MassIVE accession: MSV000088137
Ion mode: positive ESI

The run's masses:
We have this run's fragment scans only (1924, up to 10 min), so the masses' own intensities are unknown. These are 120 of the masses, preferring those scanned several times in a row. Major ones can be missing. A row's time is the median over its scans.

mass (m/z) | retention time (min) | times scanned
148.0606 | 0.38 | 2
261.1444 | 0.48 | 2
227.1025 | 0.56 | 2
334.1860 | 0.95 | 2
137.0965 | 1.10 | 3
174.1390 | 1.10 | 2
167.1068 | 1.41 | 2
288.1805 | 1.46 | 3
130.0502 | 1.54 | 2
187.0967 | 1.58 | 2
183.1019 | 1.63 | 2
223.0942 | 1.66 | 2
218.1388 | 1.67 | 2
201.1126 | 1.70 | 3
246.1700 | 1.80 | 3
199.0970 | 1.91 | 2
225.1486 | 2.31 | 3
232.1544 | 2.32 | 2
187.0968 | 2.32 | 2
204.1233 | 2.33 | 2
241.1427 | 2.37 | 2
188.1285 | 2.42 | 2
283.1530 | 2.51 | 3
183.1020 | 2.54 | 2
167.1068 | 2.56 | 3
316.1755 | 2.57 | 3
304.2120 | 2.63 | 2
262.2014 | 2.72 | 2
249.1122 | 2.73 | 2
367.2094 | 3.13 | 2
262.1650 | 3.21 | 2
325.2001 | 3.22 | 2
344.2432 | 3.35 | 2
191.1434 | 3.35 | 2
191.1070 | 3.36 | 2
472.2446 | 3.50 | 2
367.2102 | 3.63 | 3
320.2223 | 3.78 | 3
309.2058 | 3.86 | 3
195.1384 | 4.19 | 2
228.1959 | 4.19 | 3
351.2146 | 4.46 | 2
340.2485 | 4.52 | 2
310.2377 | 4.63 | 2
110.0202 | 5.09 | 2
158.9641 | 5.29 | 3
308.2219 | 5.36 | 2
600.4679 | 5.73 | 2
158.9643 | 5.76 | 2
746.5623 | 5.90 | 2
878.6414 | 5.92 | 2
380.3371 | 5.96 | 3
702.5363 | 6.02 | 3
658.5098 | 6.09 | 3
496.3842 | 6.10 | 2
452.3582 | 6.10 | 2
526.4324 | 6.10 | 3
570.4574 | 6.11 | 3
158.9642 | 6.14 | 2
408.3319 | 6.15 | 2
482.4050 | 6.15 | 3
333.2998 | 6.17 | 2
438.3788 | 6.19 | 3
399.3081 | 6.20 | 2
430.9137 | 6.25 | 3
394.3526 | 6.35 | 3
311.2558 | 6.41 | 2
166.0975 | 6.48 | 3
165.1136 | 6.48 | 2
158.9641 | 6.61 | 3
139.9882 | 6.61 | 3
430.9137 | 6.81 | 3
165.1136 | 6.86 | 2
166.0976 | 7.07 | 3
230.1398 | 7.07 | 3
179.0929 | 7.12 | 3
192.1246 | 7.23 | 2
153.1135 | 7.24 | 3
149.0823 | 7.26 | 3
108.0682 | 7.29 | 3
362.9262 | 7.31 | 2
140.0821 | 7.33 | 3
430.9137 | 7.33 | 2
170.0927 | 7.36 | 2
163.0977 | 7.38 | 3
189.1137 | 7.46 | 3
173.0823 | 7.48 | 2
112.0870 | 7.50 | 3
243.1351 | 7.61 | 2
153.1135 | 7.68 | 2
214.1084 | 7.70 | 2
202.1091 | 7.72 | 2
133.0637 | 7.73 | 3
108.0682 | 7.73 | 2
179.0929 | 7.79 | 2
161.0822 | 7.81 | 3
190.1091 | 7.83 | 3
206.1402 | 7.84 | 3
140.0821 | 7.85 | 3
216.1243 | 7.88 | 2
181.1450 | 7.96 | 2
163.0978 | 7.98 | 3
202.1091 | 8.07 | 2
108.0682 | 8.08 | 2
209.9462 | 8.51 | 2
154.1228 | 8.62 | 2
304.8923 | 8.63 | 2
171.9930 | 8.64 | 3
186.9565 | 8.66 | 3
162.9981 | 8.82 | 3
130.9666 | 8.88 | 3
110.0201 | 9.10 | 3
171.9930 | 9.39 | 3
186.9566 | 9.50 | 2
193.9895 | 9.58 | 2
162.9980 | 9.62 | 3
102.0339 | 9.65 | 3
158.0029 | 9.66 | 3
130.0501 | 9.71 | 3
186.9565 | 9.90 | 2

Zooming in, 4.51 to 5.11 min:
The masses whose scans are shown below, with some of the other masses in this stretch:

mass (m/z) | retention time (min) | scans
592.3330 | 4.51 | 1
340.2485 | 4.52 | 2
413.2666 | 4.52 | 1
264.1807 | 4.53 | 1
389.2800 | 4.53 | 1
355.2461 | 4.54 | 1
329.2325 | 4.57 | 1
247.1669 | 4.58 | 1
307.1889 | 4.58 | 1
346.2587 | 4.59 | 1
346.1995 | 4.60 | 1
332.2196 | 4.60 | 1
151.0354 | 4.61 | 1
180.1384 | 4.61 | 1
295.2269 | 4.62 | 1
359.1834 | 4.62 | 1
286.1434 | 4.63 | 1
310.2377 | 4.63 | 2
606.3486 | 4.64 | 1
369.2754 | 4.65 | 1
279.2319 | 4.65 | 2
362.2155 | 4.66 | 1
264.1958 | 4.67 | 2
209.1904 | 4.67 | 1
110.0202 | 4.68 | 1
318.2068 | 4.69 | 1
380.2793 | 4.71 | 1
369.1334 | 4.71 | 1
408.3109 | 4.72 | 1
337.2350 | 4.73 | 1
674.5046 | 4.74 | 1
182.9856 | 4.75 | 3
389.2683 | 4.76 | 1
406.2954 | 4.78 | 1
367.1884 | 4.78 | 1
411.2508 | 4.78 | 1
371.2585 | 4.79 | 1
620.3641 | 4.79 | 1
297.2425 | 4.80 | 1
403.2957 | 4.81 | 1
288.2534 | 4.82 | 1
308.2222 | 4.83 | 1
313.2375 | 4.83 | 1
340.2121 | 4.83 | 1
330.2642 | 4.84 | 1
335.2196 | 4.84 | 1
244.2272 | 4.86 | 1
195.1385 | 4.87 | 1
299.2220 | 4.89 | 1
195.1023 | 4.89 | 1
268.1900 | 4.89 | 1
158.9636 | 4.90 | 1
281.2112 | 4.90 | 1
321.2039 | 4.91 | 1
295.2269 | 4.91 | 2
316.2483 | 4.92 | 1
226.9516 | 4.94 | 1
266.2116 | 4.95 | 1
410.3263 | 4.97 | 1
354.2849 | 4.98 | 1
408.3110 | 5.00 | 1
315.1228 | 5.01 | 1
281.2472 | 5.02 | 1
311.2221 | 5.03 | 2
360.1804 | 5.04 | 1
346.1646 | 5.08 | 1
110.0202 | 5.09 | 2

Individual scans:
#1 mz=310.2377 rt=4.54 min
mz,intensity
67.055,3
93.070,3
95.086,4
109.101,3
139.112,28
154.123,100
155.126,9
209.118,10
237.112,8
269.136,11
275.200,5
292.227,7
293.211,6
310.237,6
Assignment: Composition C18H32NO3+; not identified further.
Peak assignments: 310.237 = C18H32NO3+ (precursor) | 293.211 = C18H29O3+ (loss of NH3) | 292.227 = C18H30NO2+ (loss of H2O) | 275.200 = C18H27O2+ (loss of H2O + NH3) | 209.118 = C12H17O3+ | 154.123 = C9H16NO+ | 139.112 = C9H15O+ | 95.086 = C7H11+

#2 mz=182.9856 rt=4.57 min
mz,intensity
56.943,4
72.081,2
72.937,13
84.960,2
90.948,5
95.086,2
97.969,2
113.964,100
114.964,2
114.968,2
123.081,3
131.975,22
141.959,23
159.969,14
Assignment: Reads as inorganic or metal-containing ion.

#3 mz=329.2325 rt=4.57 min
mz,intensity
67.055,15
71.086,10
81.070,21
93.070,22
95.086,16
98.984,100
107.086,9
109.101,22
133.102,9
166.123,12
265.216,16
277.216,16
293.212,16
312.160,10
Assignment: Composition C18H33O5+; not identified further.

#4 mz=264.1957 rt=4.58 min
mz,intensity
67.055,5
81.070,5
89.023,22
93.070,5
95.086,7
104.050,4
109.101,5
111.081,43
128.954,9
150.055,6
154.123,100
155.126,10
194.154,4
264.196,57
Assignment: Best ion formula, uncertain: C16H26NO2+.
Peak assignments: 264.196 = C16H26NO2+ (precursor) | 194.154 = C12H20NO+ (loss of C4H6O) | 154.123 = C9H16NO+ | 150.055 = C8H8NO2+ | 111.081 = C7H11O+ | 109.101 = C8H13+ | 104.050 = C7H6N+ | 95.086 = C7H11+ | 93.070 = C7H9+ | 81.070 = C6H9+ | 67.055 = C5H7+

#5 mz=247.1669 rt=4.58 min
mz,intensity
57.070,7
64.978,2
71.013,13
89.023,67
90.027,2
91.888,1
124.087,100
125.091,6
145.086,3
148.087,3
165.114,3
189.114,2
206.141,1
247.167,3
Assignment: Composition C14H24NaO2+; not identified further. Another ion of the same compound would help confirm this.

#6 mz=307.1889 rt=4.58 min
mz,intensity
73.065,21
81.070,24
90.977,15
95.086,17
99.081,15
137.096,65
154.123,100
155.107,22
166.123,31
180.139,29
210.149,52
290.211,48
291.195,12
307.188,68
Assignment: Fragments with one fitting formula: 155.107 C9H15O2+, 154.123 C9H16NO+, 137.096 C9H13O+, 99.081 C6H11O+, 95.086 C7H11+, 81.070 C6H9+, 73.065 C4H9O+. Formula: undetermined. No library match.

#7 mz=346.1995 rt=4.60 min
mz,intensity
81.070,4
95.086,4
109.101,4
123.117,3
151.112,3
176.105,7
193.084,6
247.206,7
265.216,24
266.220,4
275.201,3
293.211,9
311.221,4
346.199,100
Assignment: Best ion formula, uncertain: C18H29NNaO4+. Another ion of the same compound would help confirm this.
Peak assignments: 346.199 = C18H29NNaO4+ (precursor) | 293.211 = C18H29O3+ (loss of NNaO) | 275.201 = C18H27O2+ (loss of H2NNaO2) | 265.216 = C17H29O2+ (loss of CNNaO2) | 247.206 = C17H27O+ (loss of CH2NNaO3) | 193.084 = C9H14NaO3+ | 176.105 = C9H15NNaO+ | 151.112 = C10H15O+ | 123.117 = C9H15+ | 109.101 = C8H13+ | 95.086 = C7H11+ | 81.070 = C6H9+

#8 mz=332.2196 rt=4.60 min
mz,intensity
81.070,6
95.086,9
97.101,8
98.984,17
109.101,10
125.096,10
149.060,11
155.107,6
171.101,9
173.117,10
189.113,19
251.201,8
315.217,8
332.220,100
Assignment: Composition C18H31NNaO3+; not identified further. Another ion of the same compound would help confirm this.
Peak assignments: 332.220 = C18H31NNaO3+ (precursor) | 315.217 = C18H30NNaO2+• | 251.201 = C16H27O2+ (loss of C2H4NNaO) | 173.117 = C9H17O3+ | 171.101 = C9H15O3+ | 155.107 = C9H15O2+ | 149.060 = C9H9O2+ | 125.096 = C8H13O+ | 109.101 = C8H13+ | 97.101 = C7H13+ | 95.086 = C7H11+ | 81.070 = C6H9+

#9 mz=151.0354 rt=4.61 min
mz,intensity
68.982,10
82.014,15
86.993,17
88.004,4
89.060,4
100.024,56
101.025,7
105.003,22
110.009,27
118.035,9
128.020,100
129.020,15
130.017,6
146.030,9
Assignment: Likely magnesium adduct ion: MgC5H7N2O2+.

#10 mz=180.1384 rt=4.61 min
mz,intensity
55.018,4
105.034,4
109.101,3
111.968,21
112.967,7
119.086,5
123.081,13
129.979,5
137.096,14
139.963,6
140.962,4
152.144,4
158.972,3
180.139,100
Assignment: Composition C11H18NO+; not identified further. May be an in-source fragment.

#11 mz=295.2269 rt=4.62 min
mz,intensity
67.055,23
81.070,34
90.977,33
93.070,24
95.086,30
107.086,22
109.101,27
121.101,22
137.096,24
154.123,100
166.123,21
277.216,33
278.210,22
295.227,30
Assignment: Composition C18H31O3+; not identified further.
Peak assignments: 295.227 = C18H31O3+ (precursor) | 277.216 = C18H29O2+ (loss of H2O) | 137.096 = C9H13O+ | 121.101 = C9H13+ | 109.101 = C8H13+ | 107.086 = C8H11+ | 95.086 = C7H11+ | 93.070 = C7H9+ | 81.070 = C6H9+ | 67.055 = C5H7+

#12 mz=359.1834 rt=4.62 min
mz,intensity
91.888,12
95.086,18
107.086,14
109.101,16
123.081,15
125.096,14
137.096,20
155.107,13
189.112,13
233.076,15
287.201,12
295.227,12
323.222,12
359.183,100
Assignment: Best ion formula, uncertain: C19H28NaO5+. Another ion of the same compound would help confirm this.
Peak assignments: 359.183 = C19H28NaO5+ (precursor) | 189.112 = C9H17O4+ | 155.107 = C9H15O2+ | 137.096 = C9H13O+ | 125.096 = C8H13O+ | 123.081 = C8H11O+ | 109.101 = C8H13+ | 107.086 = C8H11+ | 95.086 = C7H11+

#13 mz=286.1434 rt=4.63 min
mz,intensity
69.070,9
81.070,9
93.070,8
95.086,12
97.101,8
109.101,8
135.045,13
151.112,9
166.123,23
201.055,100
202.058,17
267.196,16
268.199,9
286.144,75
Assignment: [M+H]+ of C17H19NO3, probably Piperine, O=C(C=CC=Cc1ccc2c(c1)OCO2)N1CCCCC1. This scan alone may not settle the call.
Peak assignments: 286.144 = C17H20NO3+ (precursor) | 201.055 = C12H9O3+ (piece *C(=O)C=CC=Cc1ccc2c(c1)OCO2) | 166.123 = C10H16NO+ (piece *C=CC=CC(=O)N1CCCCC1) | 151.112 = C10H15O+ | 135.045 = C8H7O2+ | 109.101 = C8H13+ | 97.101 = C7H13+ | 95.086 = C7H11+ | 93.070 = C7H9+ | 81.070 = C6H9+ | 69.070 = C5H9+
Possible structures for C17H19NO3 [M+H]+ (probability): Piperine, O=C(C=CC=Cc1ccc2c(c1)OCO2)N1CCCCC1 (0.74) | O=C(C=CC=Cc1ccc2c(c1)COO2)N1CCCCC1 (0.06) | none of these (0.20)

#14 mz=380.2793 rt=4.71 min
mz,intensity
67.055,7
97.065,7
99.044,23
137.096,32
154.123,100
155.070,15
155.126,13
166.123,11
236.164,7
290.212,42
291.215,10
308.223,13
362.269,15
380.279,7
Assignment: Likely formula C22H37NO4 ([M+H]+, ion C22H38NO4+).
Peak assignments: 380.279 = C22H38NO4+ (precursor) | 362.269 = C22H36NO3+ (loss of H2O) | 308.223 = C18H30NO3+ (loss of C4H8O) | 290.212 = C18H28NO2+ (loss of C4H10O2) | 236.164 = C14H22NO2+ | 166.123 = C10H16NO+ | 155.070 = C8H11O3+ | 154.123 = C9H16NO+ | 137.096 = C9H13O+ | 99.044 = C5H7O2+ | 97.065 = C6H9O+ | 67.055 = C5H7+

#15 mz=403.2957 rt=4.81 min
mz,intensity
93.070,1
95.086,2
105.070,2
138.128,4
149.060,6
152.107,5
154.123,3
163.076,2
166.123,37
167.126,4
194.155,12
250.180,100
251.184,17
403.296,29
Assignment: Best ion formula, uncertain: C24H39N2O3+.
Peak assignments: 403.296 = C24H39N2O3+ (precursor) | 250.180 = C15H24NO2+ | 194.155 = C12H20NO+ | 166.123 = C10H16NO+ | 152.107 = C9H14NO+ | 149.060 = C9H9O2+

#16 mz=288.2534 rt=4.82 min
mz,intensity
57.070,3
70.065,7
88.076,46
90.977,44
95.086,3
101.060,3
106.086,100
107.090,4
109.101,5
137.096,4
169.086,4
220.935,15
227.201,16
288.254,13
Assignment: Lauryl diethanolamide, CCCCCCCCCCCC(=O)N(CCO)CCO or a close isomer (C16H33NO3, [M+H]+).
Peak assignments: 288.254 = C16H34NO3+ (precursor) | 227.201 = C14H27O2+ (loss of C2H7NO) | 137.096 = C9H13O+ | 109.101 = C8H13+ | 106.086 = C4H12NO2+ | 88.076 = C4H10NO+ | 70.065 = C4H8N+

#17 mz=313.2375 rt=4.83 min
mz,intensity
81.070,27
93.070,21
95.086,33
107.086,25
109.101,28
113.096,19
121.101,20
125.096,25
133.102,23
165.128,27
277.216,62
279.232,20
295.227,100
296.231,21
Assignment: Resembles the [M+H-H2O]+ spectrum of FA 18:2;O3 (m/z 311.2217); the precursor differs by +H2. Ion formula C18H33O4+. The scaffold is a hypothesis.
Peak assignments: 295.227 = C18H31O3+ (loss of H2O) | 277.216 = C18H29O2+ (loss of 2 H2O) | 165.128 = C11H17O+ | 133.102 = C10H13+ | 125.096 = C8H13O+ | 121.101 = C9H13+ | 113.096 = C7H13O+ | 109.101 = C8H13+ | 107.086 = C8H11+ | 95.086 = C7H11+ | 93.070 = C7H9+ | 81.070 = C6H9+

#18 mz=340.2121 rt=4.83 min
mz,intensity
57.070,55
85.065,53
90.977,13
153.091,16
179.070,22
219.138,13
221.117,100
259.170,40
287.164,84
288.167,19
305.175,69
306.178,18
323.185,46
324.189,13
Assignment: Composition C18H30NO5+; not identified further.
Peak assignments: 323.185 = C18H27O5+ (loss of NH3) | 305.175 = C18H25O4+ (loss of H2O + NH3) | 287.164 = C18H23O3+ (loss of 2 H2O + NH3) | 259.170 = C17H23O2+ | 221.117 = C13H17O3+ | 219.138 = C14H19O2+ | 179.070 = C10H11O3+ | 153.091 = C9H13O2+ | 85.065 = C5H9O+ | 57.070 = C4H9+

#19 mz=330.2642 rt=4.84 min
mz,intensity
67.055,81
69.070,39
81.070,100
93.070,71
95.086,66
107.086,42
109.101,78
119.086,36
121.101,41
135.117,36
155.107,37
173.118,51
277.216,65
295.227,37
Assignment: Likely formula C18H32O4 ([M+NH4]+, ion C18H36NO4+).
Peak assignments: 295.227 = C18H31O3+ (loss of H2O + NH3) | 277.216 = C18H29O2+ (loss of 2 H2O + NH3) | 173.118 = C9H17O3+ | 155.107 = C9H15O2+ | 135.117 = C10H15+ | 121.101 = C9H13+ | 119.086 = C9H11+ | 109.101 = C8H13+ | 107.086 = C8H11+ | 95.086 = C7H11+ | 93.070 = C7H9+ | 81.070 = C6H9+ | 69.070 = C5H9+ | 67.055 = C5H7+

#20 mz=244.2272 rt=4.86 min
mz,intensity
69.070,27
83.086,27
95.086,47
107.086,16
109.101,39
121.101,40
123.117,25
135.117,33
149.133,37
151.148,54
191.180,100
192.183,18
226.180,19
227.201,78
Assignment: Composition C14H30NO2+; not identified further.
Peak assignments: 227.201 = C14H27O2+ (loss of NH3) | 191.180 = C14H23+ (loss of 2 H2O + NH3) | 151.148 = C11H19+ | 149.133 = C11H17+ | 123.117 = C9H15+ | 121.101 = C9H13+ | 109.101 = C8H13+ | 107.086 = C8H11+ | 95.086 = C7H11+ | 83.086 = C6H11+ | 69.070 = C5H9+

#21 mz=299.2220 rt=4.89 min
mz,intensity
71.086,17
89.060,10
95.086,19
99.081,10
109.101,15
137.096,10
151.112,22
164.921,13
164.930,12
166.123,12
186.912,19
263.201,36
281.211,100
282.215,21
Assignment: Likely formula C17H30O4 ([M+H]+, ion C17H31O4+).
Peak assignments: 281.211 = C17H29O3+ (loss of H2O) | 263.201 = C17H27O2+ (loss of 2 H2O) | 151.112 = C10H15O+ | 137.096 = C9H13O+ | 109.101 = C8H13+ | 99.081 = C6H11O+ | 95.086 = C7H11+ | 71.086 = C5H11+

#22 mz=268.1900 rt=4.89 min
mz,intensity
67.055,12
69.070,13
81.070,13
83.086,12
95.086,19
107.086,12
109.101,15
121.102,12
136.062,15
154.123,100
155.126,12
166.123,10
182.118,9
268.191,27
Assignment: Best ion formula, uncertain: C15H26NO3+.
Peak assignments: 268.191 = C15H26NO3+ (precursor) | 182.118 = C10H16NO2+ (loss of C5H10O) | 166.123 = C10H16NO+ | 154.123 = C9H16NO+ | 121.102 = C9H13+ | 109.101 = C8H13+ | 107.086 = C8H11+ | 95.086 = C7H11+ | 83.086 = C6H11+ | 81.070 = C6H9+ | 69.070 = C5H9+ | 67.055 = C5H7+

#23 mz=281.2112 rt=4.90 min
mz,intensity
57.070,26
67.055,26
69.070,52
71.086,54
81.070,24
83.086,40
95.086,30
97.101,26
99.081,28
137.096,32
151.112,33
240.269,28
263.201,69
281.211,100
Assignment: Appears at about the same time as scan 21, and the two masses fit one molecule, C17H30O4, as [M+H]+ there and [M+H-H2O]+ here. The ion is then C17H29O3+.
Peak assignments: 281.211 = C17H29O3+ (precursor) | 263.201 = C17H27O2+ (loss of H2O) | 151.112 = C10H15O+ | 137.096 = C9H13O+ | 99.081 = C6H11O+ | 97.101 = C7H13+ | 95.086 = C7H11+ | 83.086 = C6H11+ | 81.070 = C6H9+ | 71.086 = C5H11+ | 69.070 = C5H9+ | 67.055 = C5H7+ | 57.070 = C4H9+

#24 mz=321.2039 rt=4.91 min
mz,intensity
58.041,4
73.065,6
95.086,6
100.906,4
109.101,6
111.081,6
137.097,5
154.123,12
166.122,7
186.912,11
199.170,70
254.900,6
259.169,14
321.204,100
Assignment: Appears at about the same time as scan 21, and together they fit one molecule, C17H30O4, as [M+H]+ there and [M+Na]+ here. So this ion is probably C17H30NaO4+.
Peak assignments: 321.204 = C17H30NaO4+ (precursor) | 199.170 = C12H23O2+ | 137.097 = C9H13O+ | 111.081 = C7H11O+ | 109.101 = C8H13+ | 95.086 = C7H11+ | 73.065 = C4H9O+

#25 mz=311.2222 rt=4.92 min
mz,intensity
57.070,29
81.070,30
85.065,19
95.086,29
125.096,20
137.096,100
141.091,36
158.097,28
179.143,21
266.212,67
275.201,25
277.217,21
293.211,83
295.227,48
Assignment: Composition C18H31O4+; not identified further.
Peak assignments: 293.211 = C18H29O3+ (loss of H2O) | 275.201 = C18H27O2+ (loss of 2 H2O) | 179.143 = C12H19O+ | 141.091 = C8H13O2+ | 137.096 = C9H13O+ | 125.096 = C8H13O+ | 95.086 = C7H11+ | 85.065 = C5H9O+ | 81.070 = C6H9+ | 57.070 = C4H9+

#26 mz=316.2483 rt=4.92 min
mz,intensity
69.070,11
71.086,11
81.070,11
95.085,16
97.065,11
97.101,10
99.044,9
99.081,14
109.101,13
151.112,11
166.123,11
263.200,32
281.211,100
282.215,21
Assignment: Elutes with scan 21, and together they fit one molecule, C17H30O4, as [M+H]+ there and [M+NH4]+ here. That would make the ion C17H34NO4+.
Peak assignments: 281.211 = C17H29O3+ (loss of H2O + NH3) | 263.200 = C17H27O2+ (loss of 2 H2O + NH3) | 166.123 = C10H16NO+ | 151.112 = C10H15O+ | 109.101 = C8H13+ | 99.081 = C6H11O+ | 99.044 = C5H7O2+ | 97.101 = C7H13+ | 97.065 = C6H9O+ | 95.085 = C7H11+ | 81.070 = C6H9+ | 71.086 = C5H11+ | 69.070 = C5H9+

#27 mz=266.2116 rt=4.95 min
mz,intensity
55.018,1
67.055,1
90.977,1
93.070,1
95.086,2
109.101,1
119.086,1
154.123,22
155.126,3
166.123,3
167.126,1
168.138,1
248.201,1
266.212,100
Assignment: Composition C16H28NO2+; not identified further.
Peak assignments: 266.212 = C16H28NO2+ (precursor) | 168.138 = C10H18NO+ (loss of C6H10O) | 166.123 = C10H16NO+ | 154.123 = C9H16NO+ | 95.086 = C7H11+

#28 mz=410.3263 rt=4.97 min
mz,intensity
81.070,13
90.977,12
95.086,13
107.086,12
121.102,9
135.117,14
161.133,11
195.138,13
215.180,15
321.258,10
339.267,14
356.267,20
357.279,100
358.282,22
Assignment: Tentative: Deoxycholic acid (C24H40O4, [M+NH4]+), CC(CCC(=O)O)C1CCC2C3CCC4CC(O)CCC4(C)C3CC(O)C12C, or a close isomer. The spectrum does not separate it from ChenoDeoxyCholic acid (CC(CCC(=O)O)C1CCC2C3C(O)CC4CC(O)CCC4(C)C3CCC12C).
Peak assignments: 357.279 = C24H37O2+ (loss of 2 H2O + NH3) | 339.267 = C24H35O+ | 321.258 = C24H33+ | 215.180 = C16H23+ | 195.138 = C12H19O2+ | 161.133 = C12H17+ | 135.117 = C10H15+ | 121.102 = C9H13+ | 107.086 = C8H11+ | 95.086 = C7H11+ | 81.070 = C6H9+

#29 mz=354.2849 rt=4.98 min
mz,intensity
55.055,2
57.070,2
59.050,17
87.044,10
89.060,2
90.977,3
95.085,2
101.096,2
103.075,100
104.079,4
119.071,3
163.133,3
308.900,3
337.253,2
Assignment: Likely formula C17H36O6 ([M+NH4]+, ion C17H40NO6+).
Peak assignments: 103.075 = C5H11O2+ | 87.044 = C4H7O2+ | 59.050 = C3H7O+
Possible structures for C17H36O6 [M+NH4]+ (probability): CCCCOCCOCCOCOCCOCCOCCCC (0.42) | none of these (0.58)

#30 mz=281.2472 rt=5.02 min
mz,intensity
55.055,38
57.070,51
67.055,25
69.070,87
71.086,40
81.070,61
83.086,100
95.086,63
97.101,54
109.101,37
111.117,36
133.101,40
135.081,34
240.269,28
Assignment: Composition C18H33O2+; not identified further. Class: Fatty Acyls.
Peak assignments: 135.081 = C9H11O+ | 133.101 = C10H13+ | 111.117 = C8H15+ | 109.101 = C8H13+ | 97.101 = C7H13+ | 95.086 = C7H11+ | 83.086 = C6H11+ | 81.070 = C6H9+ | 71.086 = C5H11+ | 69.070 = C5H9+ | 67.055 = C5H7+ | 57.070 = C4H9+ | 55.055 = C4H7+

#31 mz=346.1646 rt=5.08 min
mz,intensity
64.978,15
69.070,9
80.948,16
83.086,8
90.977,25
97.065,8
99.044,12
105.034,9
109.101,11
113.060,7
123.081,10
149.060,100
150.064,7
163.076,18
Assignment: Likely formula C19H20O5 ([M+NH4]+, ion C19H24NO5+).
Peak assignments: 163.076 = C10H11O2+ | 149.060 = C9H9O2+ | 123.081 = C8H11O+ | 113.060 = C6H9O2+ | 109.101 = C8H13+ | 105.034 = C7H5O+ | 99.044 = C5H7O2+ | 97.065 = C6H9O+ | 83.086 = C6H11+ | 69.070 = C5H9+
Possible structures for C19H20O5 [M+NH4]+ (probability): 3-(2-benzoyloxyethoxy)propyl benzoate, O=C(OCCCOCCOC(=O)c1ccccc1)c1ccccc1 (0.16) | 2-(2-benzoyloxypropoxy)ethyl benzoate, CC(COCCOC(=O)c1ccccc1)OC(=O)c1ccccc1 (0.08) | none of these (0.76)

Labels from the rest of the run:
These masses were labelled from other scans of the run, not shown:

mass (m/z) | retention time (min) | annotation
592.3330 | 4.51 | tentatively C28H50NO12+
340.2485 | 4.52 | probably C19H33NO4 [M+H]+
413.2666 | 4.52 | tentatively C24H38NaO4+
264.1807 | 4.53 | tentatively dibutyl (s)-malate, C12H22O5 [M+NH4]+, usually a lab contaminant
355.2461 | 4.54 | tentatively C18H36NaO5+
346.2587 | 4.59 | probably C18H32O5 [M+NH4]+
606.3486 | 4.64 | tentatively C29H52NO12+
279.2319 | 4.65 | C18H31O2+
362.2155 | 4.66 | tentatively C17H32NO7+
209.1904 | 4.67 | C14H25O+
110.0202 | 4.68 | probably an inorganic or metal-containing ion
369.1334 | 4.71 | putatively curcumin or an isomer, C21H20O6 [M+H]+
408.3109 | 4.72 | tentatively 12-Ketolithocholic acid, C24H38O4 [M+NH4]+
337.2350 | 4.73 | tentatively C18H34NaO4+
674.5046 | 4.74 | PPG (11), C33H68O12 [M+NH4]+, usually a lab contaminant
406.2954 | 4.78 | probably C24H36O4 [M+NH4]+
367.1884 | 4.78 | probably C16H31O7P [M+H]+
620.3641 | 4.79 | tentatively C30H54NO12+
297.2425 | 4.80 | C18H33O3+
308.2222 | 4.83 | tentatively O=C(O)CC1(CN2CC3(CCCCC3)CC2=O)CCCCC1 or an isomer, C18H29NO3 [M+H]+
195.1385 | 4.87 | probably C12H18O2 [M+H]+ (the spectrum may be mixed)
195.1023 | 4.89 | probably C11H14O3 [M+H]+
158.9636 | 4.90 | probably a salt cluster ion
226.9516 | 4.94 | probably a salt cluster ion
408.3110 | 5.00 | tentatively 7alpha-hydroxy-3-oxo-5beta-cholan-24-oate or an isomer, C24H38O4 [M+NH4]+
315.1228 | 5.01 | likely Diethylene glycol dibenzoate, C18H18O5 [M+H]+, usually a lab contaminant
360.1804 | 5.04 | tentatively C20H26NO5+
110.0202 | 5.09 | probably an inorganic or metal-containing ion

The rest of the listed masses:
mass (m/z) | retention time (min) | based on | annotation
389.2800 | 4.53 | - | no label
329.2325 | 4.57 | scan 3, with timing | probably [M+H]+ of the molecule that gives 346.2587 (C18H32O5)
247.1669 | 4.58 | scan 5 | probably C14H24NaO2+
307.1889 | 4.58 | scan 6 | no label
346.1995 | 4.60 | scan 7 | tentatively C18H29NNaO4+
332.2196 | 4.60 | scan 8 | probably C18H31NNaO3+
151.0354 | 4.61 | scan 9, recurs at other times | probably a magnesium adduct ion (perhaps background, or a peak's tail)
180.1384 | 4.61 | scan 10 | probably C11H18NO+
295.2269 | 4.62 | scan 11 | C18H31O3+
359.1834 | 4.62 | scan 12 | tentatively C19H28NaO5+
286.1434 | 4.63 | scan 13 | likely Piperine, C17H19NO3 [M+H]+
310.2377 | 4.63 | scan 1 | C18H32NO3+
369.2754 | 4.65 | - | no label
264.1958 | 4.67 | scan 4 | tentatively C16H26NO2+
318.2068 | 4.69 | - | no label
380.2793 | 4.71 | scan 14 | probably C22H37NO4 [M+H]+
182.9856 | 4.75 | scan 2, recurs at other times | probably an inorganic or metal-containing ion (perhaps background, or a peak's tail)
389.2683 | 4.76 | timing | probably [M+H]+ of the molecule that gives 406.2954 (C24H36O4)
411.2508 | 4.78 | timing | probably [M+Na]+ of the molecule that gives 406.2954 (C24H36O4)
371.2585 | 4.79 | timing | probably [M+H-H2O]+ of the molecule that gives 406.2954 (C24H36O4)
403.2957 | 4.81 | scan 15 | tentatively C24H39N2O3+
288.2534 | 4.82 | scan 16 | Lauryl diethanolamide or an isomer, C16H33NO3 [M+H]+, usually a lab contaminant
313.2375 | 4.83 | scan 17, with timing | probably [M+H]+ of the molecule that gives 330.2642 (C18H32O4)
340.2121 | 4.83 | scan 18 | C18H30NO5+
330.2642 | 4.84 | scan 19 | probably C18H32O4 [M+NH4]+
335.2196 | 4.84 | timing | probably [M+Na]+ of the molecule that gives 330.2642 (C18H32O4)
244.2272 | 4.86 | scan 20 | C14H30NO2+
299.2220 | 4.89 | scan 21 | probably C17H30O4 [M+H]+
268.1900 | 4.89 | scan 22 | tentatively C15H26NO3+
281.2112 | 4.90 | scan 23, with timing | probably [M+H-H2O]+ of the molecule that gives 299.2220 (C17H30O4)
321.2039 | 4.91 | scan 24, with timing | probably [M+Na]+ of the molecule that gives 299.2220 (C17H30O4)
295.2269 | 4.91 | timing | probably [M+H-H2O]+ of the molecule that gives 330.2642 (C18H32O4)
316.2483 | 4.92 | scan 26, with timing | probably [M+NH4]+ of the molecule that gives 299.2220 (C17H30O4)
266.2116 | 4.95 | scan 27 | C16H28NO2+
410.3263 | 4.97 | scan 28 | tentatively Deoxycholic acid or an isomer, C24H40O4 [M+NH4]+
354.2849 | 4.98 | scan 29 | probably C17H36O6 [M+NH4]+
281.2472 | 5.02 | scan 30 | C18H33O2+
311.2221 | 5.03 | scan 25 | C18H31O4+
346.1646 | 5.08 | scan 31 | probably C19H20O5 [M+NH4]+

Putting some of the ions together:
- At 4.59 min, 2 masses probably come from one molecule, C18H32O5: 346.2587 [M+NH4]+ and 329.2325 [M+H]+.
- At 4.78 min, 4 masses probably come from one molecule, C24H36O4: 406.2954 [M+NH4]+, 389.2683 [M+H]+, 411.2508 [M+Na]+ and 371.2585 [M+H-H2O]+.
- At 4.84 min, 4 masses probably come from one molecule, C18H32O4: 330.2642 [M+NH4]+, 313.2375 [M+H]+, 335.2196 [M+Na]+ and 295.2269 [M+H-H2O]+.
- At 4.89 min, 4 masses probably come from one molecule, C17H30O4: 299.2220 [M+H]+, 321.2039 [M+Na]+, 316.2483 [M+NH4]+ and 281.2112 [M+H-H2O]+.